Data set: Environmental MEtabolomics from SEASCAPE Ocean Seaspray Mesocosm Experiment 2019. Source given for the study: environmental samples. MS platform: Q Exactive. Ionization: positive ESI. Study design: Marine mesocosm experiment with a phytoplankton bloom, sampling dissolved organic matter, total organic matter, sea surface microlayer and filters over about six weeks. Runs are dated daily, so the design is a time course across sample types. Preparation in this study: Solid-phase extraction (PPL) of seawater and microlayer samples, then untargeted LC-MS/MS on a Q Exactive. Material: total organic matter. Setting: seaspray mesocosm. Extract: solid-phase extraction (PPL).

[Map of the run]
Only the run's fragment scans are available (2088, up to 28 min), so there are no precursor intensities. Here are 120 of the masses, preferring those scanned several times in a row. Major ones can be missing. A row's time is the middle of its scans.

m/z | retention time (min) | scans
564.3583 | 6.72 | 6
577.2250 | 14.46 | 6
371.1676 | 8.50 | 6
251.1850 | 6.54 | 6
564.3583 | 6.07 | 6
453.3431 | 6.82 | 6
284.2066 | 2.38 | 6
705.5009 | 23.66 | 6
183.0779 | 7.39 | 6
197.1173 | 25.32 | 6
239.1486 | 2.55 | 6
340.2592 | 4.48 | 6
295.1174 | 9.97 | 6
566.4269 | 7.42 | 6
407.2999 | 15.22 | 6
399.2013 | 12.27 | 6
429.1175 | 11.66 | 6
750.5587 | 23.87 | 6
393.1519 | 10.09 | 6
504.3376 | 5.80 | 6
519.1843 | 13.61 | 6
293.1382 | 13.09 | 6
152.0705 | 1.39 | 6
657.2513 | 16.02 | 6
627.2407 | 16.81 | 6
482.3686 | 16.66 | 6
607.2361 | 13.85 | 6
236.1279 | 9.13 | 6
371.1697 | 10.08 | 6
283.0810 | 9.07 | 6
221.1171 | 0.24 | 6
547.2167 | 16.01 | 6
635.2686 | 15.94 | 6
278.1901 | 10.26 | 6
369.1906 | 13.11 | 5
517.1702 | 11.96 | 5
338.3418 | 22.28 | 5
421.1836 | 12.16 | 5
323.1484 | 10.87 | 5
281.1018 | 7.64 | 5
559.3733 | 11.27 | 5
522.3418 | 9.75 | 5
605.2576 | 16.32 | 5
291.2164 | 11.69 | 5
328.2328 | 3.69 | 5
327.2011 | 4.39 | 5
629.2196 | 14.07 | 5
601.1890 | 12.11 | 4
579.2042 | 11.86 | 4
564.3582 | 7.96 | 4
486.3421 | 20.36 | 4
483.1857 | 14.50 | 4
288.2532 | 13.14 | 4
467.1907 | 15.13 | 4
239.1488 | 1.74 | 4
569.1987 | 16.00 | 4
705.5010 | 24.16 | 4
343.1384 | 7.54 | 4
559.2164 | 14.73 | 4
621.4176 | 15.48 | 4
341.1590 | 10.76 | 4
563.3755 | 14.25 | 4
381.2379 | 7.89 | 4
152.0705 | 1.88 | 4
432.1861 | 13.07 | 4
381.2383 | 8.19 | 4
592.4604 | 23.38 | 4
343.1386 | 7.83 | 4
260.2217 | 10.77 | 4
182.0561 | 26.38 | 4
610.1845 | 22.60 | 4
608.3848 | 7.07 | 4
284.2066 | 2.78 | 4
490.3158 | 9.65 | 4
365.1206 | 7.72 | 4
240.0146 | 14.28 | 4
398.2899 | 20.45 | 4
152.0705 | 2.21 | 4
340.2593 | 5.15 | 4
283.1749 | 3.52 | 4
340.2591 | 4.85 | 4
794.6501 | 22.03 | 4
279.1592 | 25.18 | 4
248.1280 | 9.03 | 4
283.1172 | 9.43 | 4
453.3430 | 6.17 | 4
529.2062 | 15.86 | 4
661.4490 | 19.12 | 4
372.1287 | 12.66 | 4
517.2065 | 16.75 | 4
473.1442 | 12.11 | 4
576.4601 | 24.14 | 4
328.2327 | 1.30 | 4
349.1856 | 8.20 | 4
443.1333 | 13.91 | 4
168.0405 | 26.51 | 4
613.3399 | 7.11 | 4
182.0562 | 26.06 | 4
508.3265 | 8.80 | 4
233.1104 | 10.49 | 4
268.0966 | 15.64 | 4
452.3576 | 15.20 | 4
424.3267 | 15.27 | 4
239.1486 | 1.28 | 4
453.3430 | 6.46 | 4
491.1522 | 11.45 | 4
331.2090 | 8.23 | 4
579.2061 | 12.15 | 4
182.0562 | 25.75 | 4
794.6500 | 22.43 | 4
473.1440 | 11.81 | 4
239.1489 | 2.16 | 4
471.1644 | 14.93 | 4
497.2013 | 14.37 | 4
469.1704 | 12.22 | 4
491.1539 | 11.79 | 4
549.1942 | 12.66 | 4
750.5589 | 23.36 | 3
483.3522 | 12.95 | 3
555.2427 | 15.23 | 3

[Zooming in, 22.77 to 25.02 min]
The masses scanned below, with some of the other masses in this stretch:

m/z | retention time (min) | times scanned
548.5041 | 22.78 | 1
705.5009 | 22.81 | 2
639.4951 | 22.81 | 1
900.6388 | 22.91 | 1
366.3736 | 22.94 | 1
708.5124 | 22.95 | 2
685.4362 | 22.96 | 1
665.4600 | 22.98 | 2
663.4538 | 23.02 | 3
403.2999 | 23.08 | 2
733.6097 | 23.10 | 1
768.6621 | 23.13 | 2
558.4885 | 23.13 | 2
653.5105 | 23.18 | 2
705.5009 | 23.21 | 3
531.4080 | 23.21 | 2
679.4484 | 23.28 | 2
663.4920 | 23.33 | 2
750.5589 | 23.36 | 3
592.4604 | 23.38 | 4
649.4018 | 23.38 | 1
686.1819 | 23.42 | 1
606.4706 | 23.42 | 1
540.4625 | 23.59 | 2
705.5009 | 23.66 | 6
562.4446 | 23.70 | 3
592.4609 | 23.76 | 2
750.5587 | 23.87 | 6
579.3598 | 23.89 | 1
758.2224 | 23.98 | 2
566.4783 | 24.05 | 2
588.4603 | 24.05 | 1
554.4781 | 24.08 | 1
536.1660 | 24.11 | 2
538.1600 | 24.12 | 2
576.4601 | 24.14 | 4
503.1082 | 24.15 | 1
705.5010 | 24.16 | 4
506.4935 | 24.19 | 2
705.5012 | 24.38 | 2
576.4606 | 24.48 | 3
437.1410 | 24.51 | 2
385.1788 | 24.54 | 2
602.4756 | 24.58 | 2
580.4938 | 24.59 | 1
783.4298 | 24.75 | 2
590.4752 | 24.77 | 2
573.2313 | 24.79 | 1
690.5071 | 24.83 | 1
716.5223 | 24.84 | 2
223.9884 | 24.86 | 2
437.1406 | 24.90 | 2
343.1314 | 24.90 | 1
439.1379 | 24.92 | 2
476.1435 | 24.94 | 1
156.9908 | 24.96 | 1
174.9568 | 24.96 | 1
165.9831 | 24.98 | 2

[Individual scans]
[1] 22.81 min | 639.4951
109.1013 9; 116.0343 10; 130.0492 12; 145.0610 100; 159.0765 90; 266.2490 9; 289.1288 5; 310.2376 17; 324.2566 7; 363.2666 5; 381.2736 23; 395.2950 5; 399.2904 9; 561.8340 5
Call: [M+H]+ of C36H66N2O7; a weak lead is CC(C)CCCCCCCC=CCCC(=O)OC(CCCCCCCCCCC(C)C)CC(=O)NCC(=O)NC(CO)C(=O)O or something close to it. A better scan would help confirm this.
Peak assignments: 381.2736 C21H37N2O4+; 310.2376 C18H32NO3+; 289.1288 C13H21O7+; 159.0765 C6H11N2O3+; 145.0610 C5H9N2O3+; 130.0492 C5H8NO3+; 116.0343 C4H6NO3+; 109.1013 C8H13+
Chance of each structure for C36H66N2O7 [M+H]+: CC(C)CCCCCCCC=CCCC(=O)OC(CCCCCCCCCCC(C)C)CC(=O)NCC(=O)NC(CO)C(=O)O: 0.36; CCCCCC=CCCCCCCCC(=O)OC(CCCCCCCC)CCCCCCC(=O)NCC(=O)NC(CO)C(=O)O: 0.10; something else: 0.54

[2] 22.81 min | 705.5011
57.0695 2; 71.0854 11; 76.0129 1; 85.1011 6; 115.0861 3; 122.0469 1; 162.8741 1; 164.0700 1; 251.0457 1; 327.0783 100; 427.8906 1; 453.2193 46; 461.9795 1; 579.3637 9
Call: Tentative composition C45H70O4P+. Likely class: Organic phosphoric acids and derivatives.
Peak assignments: 453.2193 C27H34O4P+; 327.0783 C18H16O4P+; 85.1011 C6H13+; 71.0854 C5H11+
Chance of each structure for C45H69O4P [M+H]+: tris(2-nonylphenyl) phosphate, CCCCCCCCCc1ccccc1OP(=O)(Oc1ccccc1CCCCCCCCC)Oc1ccccc1CCCCCCCCC: 0.09; tris[2-(7-methyloctyl)phenyl] phosphate, CC(C)CCCCCCc1ccccc1OP(=O)(Oc1ccccc1CCCCCCC(C)C)Oc1ccccc1CCCCCCC(C)C: 0.07; tris(4-nonylphenyl) phosphate, CCCCCCCCCc1ccc(OP(=O)(Oc2ccc(CCCCCCCCC)cc2)Oc2ccc(CCCCCCCCC)cc2)cc1: 0.07; CCCCCCC(C)(C)c1ccc(OP(=O)(Oc2ccc(C(C)(C)CCCCCC)cc2)Oc2ccc(C(C)(C)CCCCCC)cc2)cc1 (in silico): 0.04; something else: 0.73

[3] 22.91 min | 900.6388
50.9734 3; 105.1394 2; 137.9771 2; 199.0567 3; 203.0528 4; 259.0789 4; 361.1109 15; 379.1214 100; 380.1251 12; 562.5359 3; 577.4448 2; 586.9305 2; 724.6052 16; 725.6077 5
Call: Probably Hex2Cer 35:0;O2, C47H91NO13, as [M+Na]+. This ion alone may not settle the call.
Peak assignments: 724.6052 C41H83NNaO7+; 379.1214 C13H24NaO11+; 361.1109 C13H22NaO10+

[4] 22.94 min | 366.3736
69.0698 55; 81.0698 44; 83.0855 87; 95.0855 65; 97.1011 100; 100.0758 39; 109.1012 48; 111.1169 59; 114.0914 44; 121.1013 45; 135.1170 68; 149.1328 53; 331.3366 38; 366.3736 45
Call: Tentatively the lipid FA 24:1 amide (C24H47NO, [M+H]+).
Peak assignments: 366.3736 C24H48NO+ precursor; 331.3366 C24H43+ (loss of H2O + NH3); 149.1328 C11H17+; 135.1170 C10H15+; 121.1013 C9H13+; 114.0914 C6H12NO+; 111.1169 C8H15+; 109.1012 C8H13+; 100.0758 C5H10NO+; 97.1011 C7H13+; 95.0855 C7H11+; 83.0855 C6H11+; 81.0698 C6H9+; 69.0698 C5H9+

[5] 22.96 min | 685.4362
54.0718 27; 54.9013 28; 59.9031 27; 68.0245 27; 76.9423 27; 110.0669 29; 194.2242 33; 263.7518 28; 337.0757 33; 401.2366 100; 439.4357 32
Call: Ion formula C42H63NaO4P+; adduct and structure open. This ion alone may not settle the call.

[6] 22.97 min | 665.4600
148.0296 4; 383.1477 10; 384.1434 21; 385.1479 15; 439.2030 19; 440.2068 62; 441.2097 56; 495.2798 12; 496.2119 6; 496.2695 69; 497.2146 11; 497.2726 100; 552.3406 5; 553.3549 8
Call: Ion formula C42H64O4P+; adduct and structure open. What was isolated is the M+2 isotope of that ion.

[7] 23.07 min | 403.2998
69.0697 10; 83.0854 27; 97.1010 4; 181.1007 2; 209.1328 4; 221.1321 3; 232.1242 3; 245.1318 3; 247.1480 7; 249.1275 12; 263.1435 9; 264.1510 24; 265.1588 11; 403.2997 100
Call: Candidate ion formulas, none certain: C29H39O+, score 0.77. Assuming C29H39O+: assigned ions: 265.1588 C19H21O+, 263.1435 C19H19O+, 249.1275 C18H17O+, 247.1480 C19H19+, 245.1318 C19H17+, 221.1321 C17H17+, 209.1328 C16H17+, 181.1007 C14H13+, 97.1010 C7H13+, 83.0854 C6H11+, 69.0697 C5H9+. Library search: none.

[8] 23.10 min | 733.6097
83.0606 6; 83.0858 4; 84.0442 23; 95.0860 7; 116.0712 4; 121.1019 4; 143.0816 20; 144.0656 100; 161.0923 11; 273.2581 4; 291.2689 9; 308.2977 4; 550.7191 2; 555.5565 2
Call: By mass alone: 161.0923 C6H13N2O3+, 144.0656 C6H10NO3+, 143.0816 C6H11N2O2+, 95.0860 C7H11+, 84.0442 C4H6NO+, 83.0606 C4H7N2+. Candidate ion formulas, none certain: C44H81N2O6+, score 0.16. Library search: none.

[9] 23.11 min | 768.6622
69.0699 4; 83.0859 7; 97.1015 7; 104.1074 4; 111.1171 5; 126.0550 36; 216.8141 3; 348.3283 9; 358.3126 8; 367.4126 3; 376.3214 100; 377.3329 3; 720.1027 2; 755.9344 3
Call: By mass alone: 126.0550 C6H8NO2+, 111.1171 C8H15+, 97.1015 C7H13+, 83.0859 C6H11+. Formula: undetermined. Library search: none.

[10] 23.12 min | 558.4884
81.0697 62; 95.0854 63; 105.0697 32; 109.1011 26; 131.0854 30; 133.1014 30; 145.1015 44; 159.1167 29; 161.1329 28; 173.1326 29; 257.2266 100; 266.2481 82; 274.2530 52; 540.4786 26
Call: Tentatively the lipid Cer 36:5;O2 (C36H63NO3, [M+H]+).
Peak assignments: 540.4786 C36H62NO2+ (loss of H2O); 274.2530 C19H32N+; 266.2481 C17H32NO+; 257.2266 C19H29+; 173.1326 C13H17+; 161.1329 C12H17+; 159.1167 C12H15+; 145.1015 C11H13+; 133.1014 C10H13+; 131.0854 C10H11+; 109.1011 C8H13+; 105.0697 C8H9+; 95.0854 C7H11+; 81.0697 C6H9+

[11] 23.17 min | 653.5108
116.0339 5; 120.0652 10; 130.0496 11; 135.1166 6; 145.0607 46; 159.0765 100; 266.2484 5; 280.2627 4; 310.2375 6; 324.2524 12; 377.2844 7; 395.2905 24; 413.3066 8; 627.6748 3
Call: Tentative composition C37H69N2O7+. This ion alone may not settle the call.
Peak assignments: 395.2905 C22H39N2O4+; 324.2524 C19H34NO3+; 310.2375 C18H32NO3+; 266.2484 C17H32NO+; 159.0765 C6H11N2O3+; 145.0607 C5H9N2O3+; 135.1166 C10H15+; 130.0496 C5H8NO3+; 120.0652 C4H10NO3+; 116.0339 C4H6NO3+

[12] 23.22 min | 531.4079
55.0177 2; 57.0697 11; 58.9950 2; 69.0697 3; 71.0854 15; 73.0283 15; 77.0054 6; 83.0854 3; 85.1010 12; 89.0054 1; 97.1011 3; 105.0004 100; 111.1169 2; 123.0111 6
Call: [M+H]+ of C30H58O5S; probably CCCCCCCCCCCCOC(=O)CCSCCC(=O)OCCCCCCC(O)CCCCC or a near isomer. Likely class: Carboxylic acids and derivatives.
Peak assignments: 123.0111 C3H7O3S+; 105.0004 C3H5O2S+; 85.1010 C6H13+; 77.0054 C2H5OS+; 73.0283 C3H5O2+; 71.0854 C5H11+; 57.0697 C4H9+

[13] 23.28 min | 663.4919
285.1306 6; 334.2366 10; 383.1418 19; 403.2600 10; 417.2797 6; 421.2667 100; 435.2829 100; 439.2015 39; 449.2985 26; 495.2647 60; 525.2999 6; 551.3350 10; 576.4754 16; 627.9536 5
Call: [M+Na]+ of C36H68N2O7; a weak lead is Topostin D (D640), CCCCCCCCCCCCCC(CC(=O)NCC(=O)NC(CO)C(=O)O)OC(=O)CCCCCCCCCCCC(C)C or something close to it. Likely class: Carboxylic acids and derivatives.
Peak assignments: 576.4754 C36H64O5+•; 449.2985 C23H42N2NaO5+; 435.2829 C22H40N2NaO5+; 421.2667 C21H38N2NaO5+; 334.2366 C20H32NO3+; 285.1306 C12H22NaO6+

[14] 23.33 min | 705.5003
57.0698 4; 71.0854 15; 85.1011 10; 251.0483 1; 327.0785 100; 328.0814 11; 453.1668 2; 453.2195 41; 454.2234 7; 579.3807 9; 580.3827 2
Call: Tentative composition C45H70O4P+. Likely class: Organic phosphoric acids and derivatives.
Peak assignments: 453.2195 C27H34O4P+; 327.0785 C18H16O4P+; 85.1011 C6H13+; 71.0854 C5H11+; 57.0698 C4H9+
Chance of each structure for C45H69O4P [M+H]+: tris(2-nonylphenyl) phosphate, CCCCCCCCCc1ccccc1OP(=O)(Oc1ccccc1CCCCCCCCC)Oc1ccccc1CCCCCCCCC: 0.09; tris[2-(7-methyloctyl)phenyl] phosphate, CC(C)CCCCCCc1ccccc1OP(=O)(Oc1ccccc1CCCCCCC(C)C)Oc1ccccc1CCCCCCC(C)C: 0.07; tris(4-nonylphenyl) phosphate, CCCCCCCCCc1ccc(OP(=O)(Oc2ccc(CCCCCCCCC)cc2)Oc2ccc(CCCCCCCCC)cc2)cc1: 0.07; CCCCCCC(C)(C)c1ccc(OP(=O)(Oc2ccc(C(C)(C)CCCCCC)cc2)Oc2ccc(C(C)(C)CCCCCC)cc2)cc1 (in silico): 0.04; something else: 0.73

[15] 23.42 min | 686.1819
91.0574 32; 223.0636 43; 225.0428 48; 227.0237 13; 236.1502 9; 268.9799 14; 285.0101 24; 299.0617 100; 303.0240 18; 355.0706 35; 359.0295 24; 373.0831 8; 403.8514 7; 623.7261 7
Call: Reads as siloxane background ion.

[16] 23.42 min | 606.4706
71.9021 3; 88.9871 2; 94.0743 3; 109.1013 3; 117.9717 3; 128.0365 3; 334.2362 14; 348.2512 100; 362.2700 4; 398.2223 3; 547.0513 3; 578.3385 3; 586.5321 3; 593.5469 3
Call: Tentative composition C34H65NNaO6+. This ion alone may not settle the call.
Peak assignments: 348.2512 C19H35NNaO3+

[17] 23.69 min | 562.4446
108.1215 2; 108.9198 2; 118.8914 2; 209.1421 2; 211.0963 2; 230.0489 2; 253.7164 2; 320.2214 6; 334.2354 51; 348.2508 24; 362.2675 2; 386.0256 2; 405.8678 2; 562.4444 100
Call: C32H61NNaO5+; most likely C32H61NO5 as [M+Na]+. No structure assigned. A better scan would help confirm this.
Peak assignments: 562.4444 C32H61NNaO5+ precursor; 348.2508 C19H35NNaO3+; 334.2354 C18H33NNaO3+
Chance of each structure for C32H61NO5 [M+Na]+: 2-(8-pentadecanoyloxypentadecanoylamino)acetic acid, CCCCCCCCCCCCCCC(=O)OC(CCCCCCC)CCCCCCC(=O)NCC(=O)O: 0.08; 2-(8-tetradecanoyloxyhexadecanoylamino)acetic acid, CCCCCCCCCCCCCC(=O)OC(CCCCCCCC)CCCCCCC(=O)NCC(=O)O: 0.05; CC(C)CCCCCCCCCCCC(=O)OC(CCCCCCCCCC(C)C)CC(=O)NCC(=O)O: 0.05; CC(C)CCCCCCCCCCCC(CC(=O)NCC(=O)O)OC(=O)CCCCCCCCCC(C)C (in silico): 0.03; something else: 0.79

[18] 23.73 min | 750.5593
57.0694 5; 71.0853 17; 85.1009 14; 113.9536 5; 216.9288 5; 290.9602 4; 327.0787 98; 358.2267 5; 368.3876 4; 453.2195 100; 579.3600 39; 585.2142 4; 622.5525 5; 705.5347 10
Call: By mass alone: 85.1009 C6H13+, 71.0853 C5H11+. Formula: undetermined. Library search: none.

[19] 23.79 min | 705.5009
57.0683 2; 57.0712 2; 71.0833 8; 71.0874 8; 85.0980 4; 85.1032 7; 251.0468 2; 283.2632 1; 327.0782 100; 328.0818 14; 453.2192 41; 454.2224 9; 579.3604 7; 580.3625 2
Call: Tentative composition C45H70O4P+. Likely class: Organic phosphoric acids and derivatives.
Peak assignments: 579.3604 C36H52O4P+; 453.2192 C27H34O4P+; 327.0782 C18H16O4P+
Chance of each structure for C45H69O4P [M+H]+: tris(2-nonylphenyl) phosphate, CCCCCCCCCc1ccccc1OP(=O)(Oc1ccccc1CCCCCCCCC)Oc1ccccc1CCCCCCCCC: 0.09; tris[2-(7-methyloctyl)phenyl] phosphate, CC(C)CCCCCCc1ccccc1OP(=O)(Oc1ccccc1CCCCCCC(C)C)Oc1ccccc1CCCCCCC(C)C: 0.07; tris(4-nonylphenyl) phosphate, CCCCCCCCCc1ccc(OP(=O)(Oc2ccc(CCCCCCCCC)cc2)Oc2ccc(CCCCCCCCC)cc2)cc1: 0.07; CCCCCCC(C)(C)c1ccc(OP(=O)(Oc2ccc(C(C)(C)CCCCCC)cc2)Oc2ccc(C(C)(C)CCCCCC)cc2)cc1 (in silico): 0.04; something else: 0.73

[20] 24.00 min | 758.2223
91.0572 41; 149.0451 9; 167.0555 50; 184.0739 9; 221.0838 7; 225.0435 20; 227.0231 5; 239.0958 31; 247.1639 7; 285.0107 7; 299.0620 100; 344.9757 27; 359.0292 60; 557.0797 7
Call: Reads as siloxane background ion.

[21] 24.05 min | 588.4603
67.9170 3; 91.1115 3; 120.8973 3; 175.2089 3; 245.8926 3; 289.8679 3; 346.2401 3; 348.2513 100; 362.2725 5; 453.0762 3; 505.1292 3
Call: C34H63NNaO5+; most likely C34H63NO5 as [M+Na]+. No structure assigned. Likely class: Carboxylic acids and derivatives. A better scan would help confirm this.
Peak assignments: 348.2513 C19H35NNaO3+
Chance of each structure for C34H63NO5 [M+Na]+: CC(C)CCCCCCCC=CCCC(=O)OC(CCCCCCCCCCCC(C)C)CC(=O)NCC(=O)O: 0.28; CCCCCC=CCCCCCCCC(=O)OC(CCCCCCCC)CCCCCCCC(=O)NCC(=O)O: 0.13; 2-[9-[(Z)-tetradec-9-enoyl]oxyoctadecanoylamino]acetic acid, CCCCC=CCCCCCCCC(=O)OC(CCCCCCCCC)CCCCCCCC(=O)NCC(=O)O: 0.03; something else: 0.56

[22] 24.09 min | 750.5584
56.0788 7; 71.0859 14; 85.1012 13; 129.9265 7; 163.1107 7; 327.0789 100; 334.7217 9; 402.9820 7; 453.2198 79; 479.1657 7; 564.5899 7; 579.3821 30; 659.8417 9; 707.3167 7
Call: By mass alone: 85.1012 C6H13+, 71.0859 C5H11+. Formula: undetermined. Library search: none.

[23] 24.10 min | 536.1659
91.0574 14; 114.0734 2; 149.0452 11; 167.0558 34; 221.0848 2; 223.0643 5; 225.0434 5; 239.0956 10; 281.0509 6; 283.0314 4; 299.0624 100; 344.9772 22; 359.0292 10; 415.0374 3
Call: Reads as siloxane background ion.

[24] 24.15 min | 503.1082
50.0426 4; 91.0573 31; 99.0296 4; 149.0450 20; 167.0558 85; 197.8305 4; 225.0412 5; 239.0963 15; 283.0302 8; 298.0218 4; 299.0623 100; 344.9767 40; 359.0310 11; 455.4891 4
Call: Reads as siloxane background ion.

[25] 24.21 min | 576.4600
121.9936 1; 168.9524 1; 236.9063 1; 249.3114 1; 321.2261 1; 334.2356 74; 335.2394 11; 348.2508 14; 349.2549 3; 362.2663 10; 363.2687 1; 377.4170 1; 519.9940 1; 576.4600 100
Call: C33H63NNaO5+; most likely C33H63NO5 as [M+Na]+. No structure assigned. A better scan would help confirm this.
Peak assignments: 576.4600 C33H63NNaO5+ precursor; 362.2663 C20H37NNaO3+; 348.2508 C19H35NNaO3+; 334.2356 C18H33NNaO3+
Chance of each structure for C33H63NO5 [M+Na]+: CC(C)CCCCCCCCCCCC(CC(=O)NCC(=O)O)OC(=O)CCCCCCCCCCC(C)C: 0.15; 2-(9-tetradecanoyloxyheptadecanoylamino)acetic acid, CCCCCCCCCCCCCC(=O)OC(CCCCCCCC)CCCCCCCC(=O)NCC(=O)O: 0.07; CCCCCCCCCCCCCC(=O)OC(CCCCCCCCCCCC(C)C)CC(=O)NCC(=O)O: 0.03; something else: 0.75

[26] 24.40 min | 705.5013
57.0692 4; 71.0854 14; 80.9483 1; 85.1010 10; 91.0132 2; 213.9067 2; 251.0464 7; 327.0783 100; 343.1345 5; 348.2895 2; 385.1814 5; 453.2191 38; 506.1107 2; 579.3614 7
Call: Tentative composition C45H70O4P+. Likely class: Organic phosphoric acids and derivatives.
Peak assignments: 453.2191 C27H34O4P+; 327.0783 C18H16O4P+; 251.0464 C12H12O4P+; 85.1010 C6H13+; 71.0854 C5H11+; 57.0692 C4H9+
Chance of each structure for C45H69O4P [M+H]+: tris(2-nonylphenyl) phosphate, CCCCCCCCCc1ccccc1OP(=O)(Oc1ccccc1CCCCCCCCC)Oc1ccccc1CCCCCCCCC: 0.09; tris[2-(7-methyloctyl)phenyl] phosphate, CC(C)CCCCCCc1ccccc1OP(=O)(Oc1ccccc1CCCCCCC(C)C)Oc1ccccc1CCCCCCC(C)C: 0.07; tris(4-nonylphenyl) phosphate, CCCCCCCCCc1ccc(OP(=O)(Oc2ccc(CCCCCCCCC)cc2)Oc2ccc(CCCCCCCCC)cc2)cc1: 0.07; CCCCCCC(C)(C)c1ccc(OP(=O)(Oc2ccc(C(C)(C)CCCCCC)cc2)Oc2ccc(C(C)(C)CCCCCC)cc2)cc1 (in silico): 0.04; something else: 0.73

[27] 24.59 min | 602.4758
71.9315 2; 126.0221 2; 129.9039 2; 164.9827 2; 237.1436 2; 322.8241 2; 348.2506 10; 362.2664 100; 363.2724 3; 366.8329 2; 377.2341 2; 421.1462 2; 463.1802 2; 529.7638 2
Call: C35H65NNaO5+; most likely C35H65NO5 as [M+Na]+. No structure assigned. Likely class: Carboxylic acids and derivatives.
Peak assignments: 362.2664 C20H37NNaO3+; 348.2506 C19H35NNaO3+
Chance of each structure for C35H65NO5 [M+Na]+: COC(=O)CNC(=O)CC(CCCCCCCCCCCC(C)C)OC(=O)CCC=CCCCCCCCC(C)C: 0.13; 2-[9-[(Z)-pentadec-9-enoyl]oxyoctadecanoylamino]acetic acid, CCCCCC=CCCCCCCCC(=O)OC(CCCCCCCCC)CCCCCCCC(=O)NCC(=O)O: 0.12; CC(C)CCCCCCCC=CCCC(=O)OC(CCCCCCCCCCCCC(C)C)CC(=O)NCC(=O)O (in silico): 0.07; something else: 0.68

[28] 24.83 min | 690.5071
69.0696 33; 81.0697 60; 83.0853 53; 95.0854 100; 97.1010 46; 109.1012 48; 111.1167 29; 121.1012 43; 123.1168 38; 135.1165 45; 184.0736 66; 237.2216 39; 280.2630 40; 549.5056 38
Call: phosphatidylcholine; PC 29:1; C37H72NO8P; [M+H]+.
Peak assignments: 280.2630 C18H34NO+; 237.2216 C16H29O+; 184.0736 C5H15NO4P+; 135.1165 C10H15+; 123.1168 C9H15+; 121.1012 C9H13+; 111.1167 C8H15+; 109.1012 C8H13+; 97.1010 C7H13+; 95.0854 C7H11+; 83.0853 C6H11+; 81.0697 C6H9+; 69.0696 C5H9+

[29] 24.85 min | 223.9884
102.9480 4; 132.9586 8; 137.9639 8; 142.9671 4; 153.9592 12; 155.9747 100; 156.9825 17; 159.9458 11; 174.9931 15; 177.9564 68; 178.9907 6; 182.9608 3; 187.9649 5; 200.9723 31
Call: Reads as inorganic or metal-containing ion.

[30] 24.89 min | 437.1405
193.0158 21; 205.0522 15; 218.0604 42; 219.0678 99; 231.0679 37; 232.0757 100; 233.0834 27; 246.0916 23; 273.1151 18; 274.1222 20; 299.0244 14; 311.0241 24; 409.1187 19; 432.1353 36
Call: Candidate ion formulas, none certain: C20H26ClN4O3S+, score 0.10. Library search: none.

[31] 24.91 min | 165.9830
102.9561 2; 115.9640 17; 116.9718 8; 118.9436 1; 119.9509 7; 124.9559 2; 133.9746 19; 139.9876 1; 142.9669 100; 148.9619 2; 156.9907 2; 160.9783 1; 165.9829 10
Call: Reads as inorganic or metal-containing ion.

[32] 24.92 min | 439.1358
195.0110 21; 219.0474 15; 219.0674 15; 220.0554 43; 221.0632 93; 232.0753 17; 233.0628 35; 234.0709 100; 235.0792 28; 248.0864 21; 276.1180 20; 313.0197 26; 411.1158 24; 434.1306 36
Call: Likely calcium adduct ion: CaC16H28N2O8Na+.

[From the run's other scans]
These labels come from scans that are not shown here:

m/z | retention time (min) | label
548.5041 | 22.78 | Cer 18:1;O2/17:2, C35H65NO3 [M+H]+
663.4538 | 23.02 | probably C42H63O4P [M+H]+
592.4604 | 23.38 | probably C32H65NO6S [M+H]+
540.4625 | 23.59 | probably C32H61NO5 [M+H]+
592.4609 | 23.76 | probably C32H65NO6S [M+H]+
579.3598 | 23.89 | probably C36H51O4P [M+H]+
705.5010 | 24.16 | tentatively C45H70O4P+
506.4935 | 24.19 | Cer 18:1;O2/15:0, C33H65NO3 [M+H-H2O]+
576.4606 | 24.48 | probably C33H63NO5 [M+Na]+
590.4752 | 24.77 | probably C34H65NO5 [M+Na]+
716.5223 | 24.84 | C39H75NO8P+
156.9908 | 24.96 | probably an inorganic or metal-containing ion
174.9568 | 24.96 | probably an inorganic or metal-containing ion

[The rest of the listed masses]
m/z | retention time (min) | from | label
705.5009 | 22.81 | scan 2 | tentatively C45H70O4P+
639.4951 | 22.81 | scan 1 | tentatively CC(C)CCCCCCCC=CCCC(=O)OC(CCCCCCCCCCC(C)C)CC(=O)NCC(=O)NC(CO)C(=O)O or an isomer, C36H66N2O7 [M+H]+
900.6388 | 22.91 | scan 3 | likely Hex2Cer 35:0;O2, C47H91NO13 [M+Na]+
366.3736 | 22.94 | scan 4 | tentatively FA 24:1 amide, C24H47NO [M+H]+, usually a lab contaminant
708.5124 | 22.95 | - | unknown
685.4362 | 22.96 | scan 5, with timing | probably [M+Na]+ of the molecule that gives 663.4538 (C42H63O4P)
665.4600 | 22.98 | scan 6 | perhaps an isotope peak of C42H64O4P+
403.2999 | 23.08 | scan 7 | unknown
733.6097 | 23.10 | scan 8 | unknown
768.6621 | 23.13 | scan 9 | unknown
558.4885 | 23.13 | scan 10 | tentatively Cer 36:5;O2, C36H63NO3 [M+H]+
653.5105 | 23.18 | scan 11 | tentatively C37H69N2O7+
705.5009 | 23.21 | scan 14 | tentatively C45H70O4P+
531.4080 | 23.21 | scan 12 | likely CCCCCCCCCCCCOC(=O)CCSCCC(=O)OCCCCCCC(O)CCCCC or an isomer, C30H58O5S [M+H]+, usually a lab contaminant
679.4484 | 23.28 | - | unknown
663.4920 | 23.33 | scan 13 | tentatively Topostin D (D640) or an isomer, C36H68N2O7 [M+Na]+
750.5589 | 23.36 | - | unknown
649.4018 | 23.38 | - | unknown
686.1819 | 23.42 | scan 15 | probably a siloxane background ion
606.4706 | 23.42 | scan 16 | tentatively C34H65NNaO6+
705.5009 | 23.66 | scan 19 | tentatively C45H70O4P+
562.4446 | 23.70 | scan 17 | probably C32H61NO5 [M+Na]+
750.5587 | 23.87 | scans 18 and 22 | unknown
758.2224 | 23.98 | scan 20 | probably a siloxane background ion
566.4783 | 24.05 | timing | probably [M+H]+ of the molecule that gives 588.4603 (C34H63NO5)
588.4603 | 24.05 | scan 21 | probably C34H63NO5 [M+Na]+
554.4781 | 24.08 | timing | probably [M+H]+ of the molecule that gives 576.4601 (C33H63NO5)
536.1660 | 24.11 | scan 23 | probably a siloxane background ion
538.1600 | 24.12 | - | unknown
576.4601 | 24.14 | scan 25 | probably C33H63NO5 [M+Na]+
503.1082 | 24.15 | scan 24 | probably a siloxane background ion
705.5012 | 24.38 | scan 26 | tentatively C45H70O4P+
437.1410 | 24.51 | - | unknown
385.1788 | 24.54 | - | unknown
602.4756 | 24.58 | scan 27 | probably C35H65NO5 [M+Na]+
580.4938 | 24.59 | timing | probably [M+H]+ of the molecule that gives 602.4756 (C35H65NO5)
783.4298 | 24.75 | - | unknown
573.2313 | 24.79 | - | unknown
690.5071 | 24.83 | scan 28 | PC 29:1, C37H72NO8P [M+H]+
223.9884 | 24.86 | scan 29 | probably an inorganic or metal-containing ion
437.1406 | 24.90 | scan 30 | unknown
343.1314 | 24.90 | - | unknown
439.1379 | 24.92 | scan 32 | probably a calcium adduct ion
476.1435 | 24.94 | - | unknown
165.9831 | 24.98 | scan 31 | probably an inorganic or metal-containing ion

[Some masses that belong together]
- At 23.02 min, 2 masses probably come from one molecule, C42H63O4P: 663.4538 [M+H]+ and 685.4362 [M+Na]+.
- At 24.05 min, 2 masses probably come from one molecule, C34H63NO5: 588.4603 [M+Na]+ and 566.4783 [M+H]+.
- At 24.14 min, 2 masses probably come from one molecule, C33H63NO5: 576.4601 [M+Na]+ and 554.4781 [M+H]+.
- At 24.58 min, 2 masses probably come from one molecule, C35H65NO5: 602.4756 [M+Na]+ and 580.4938 [M+H]+.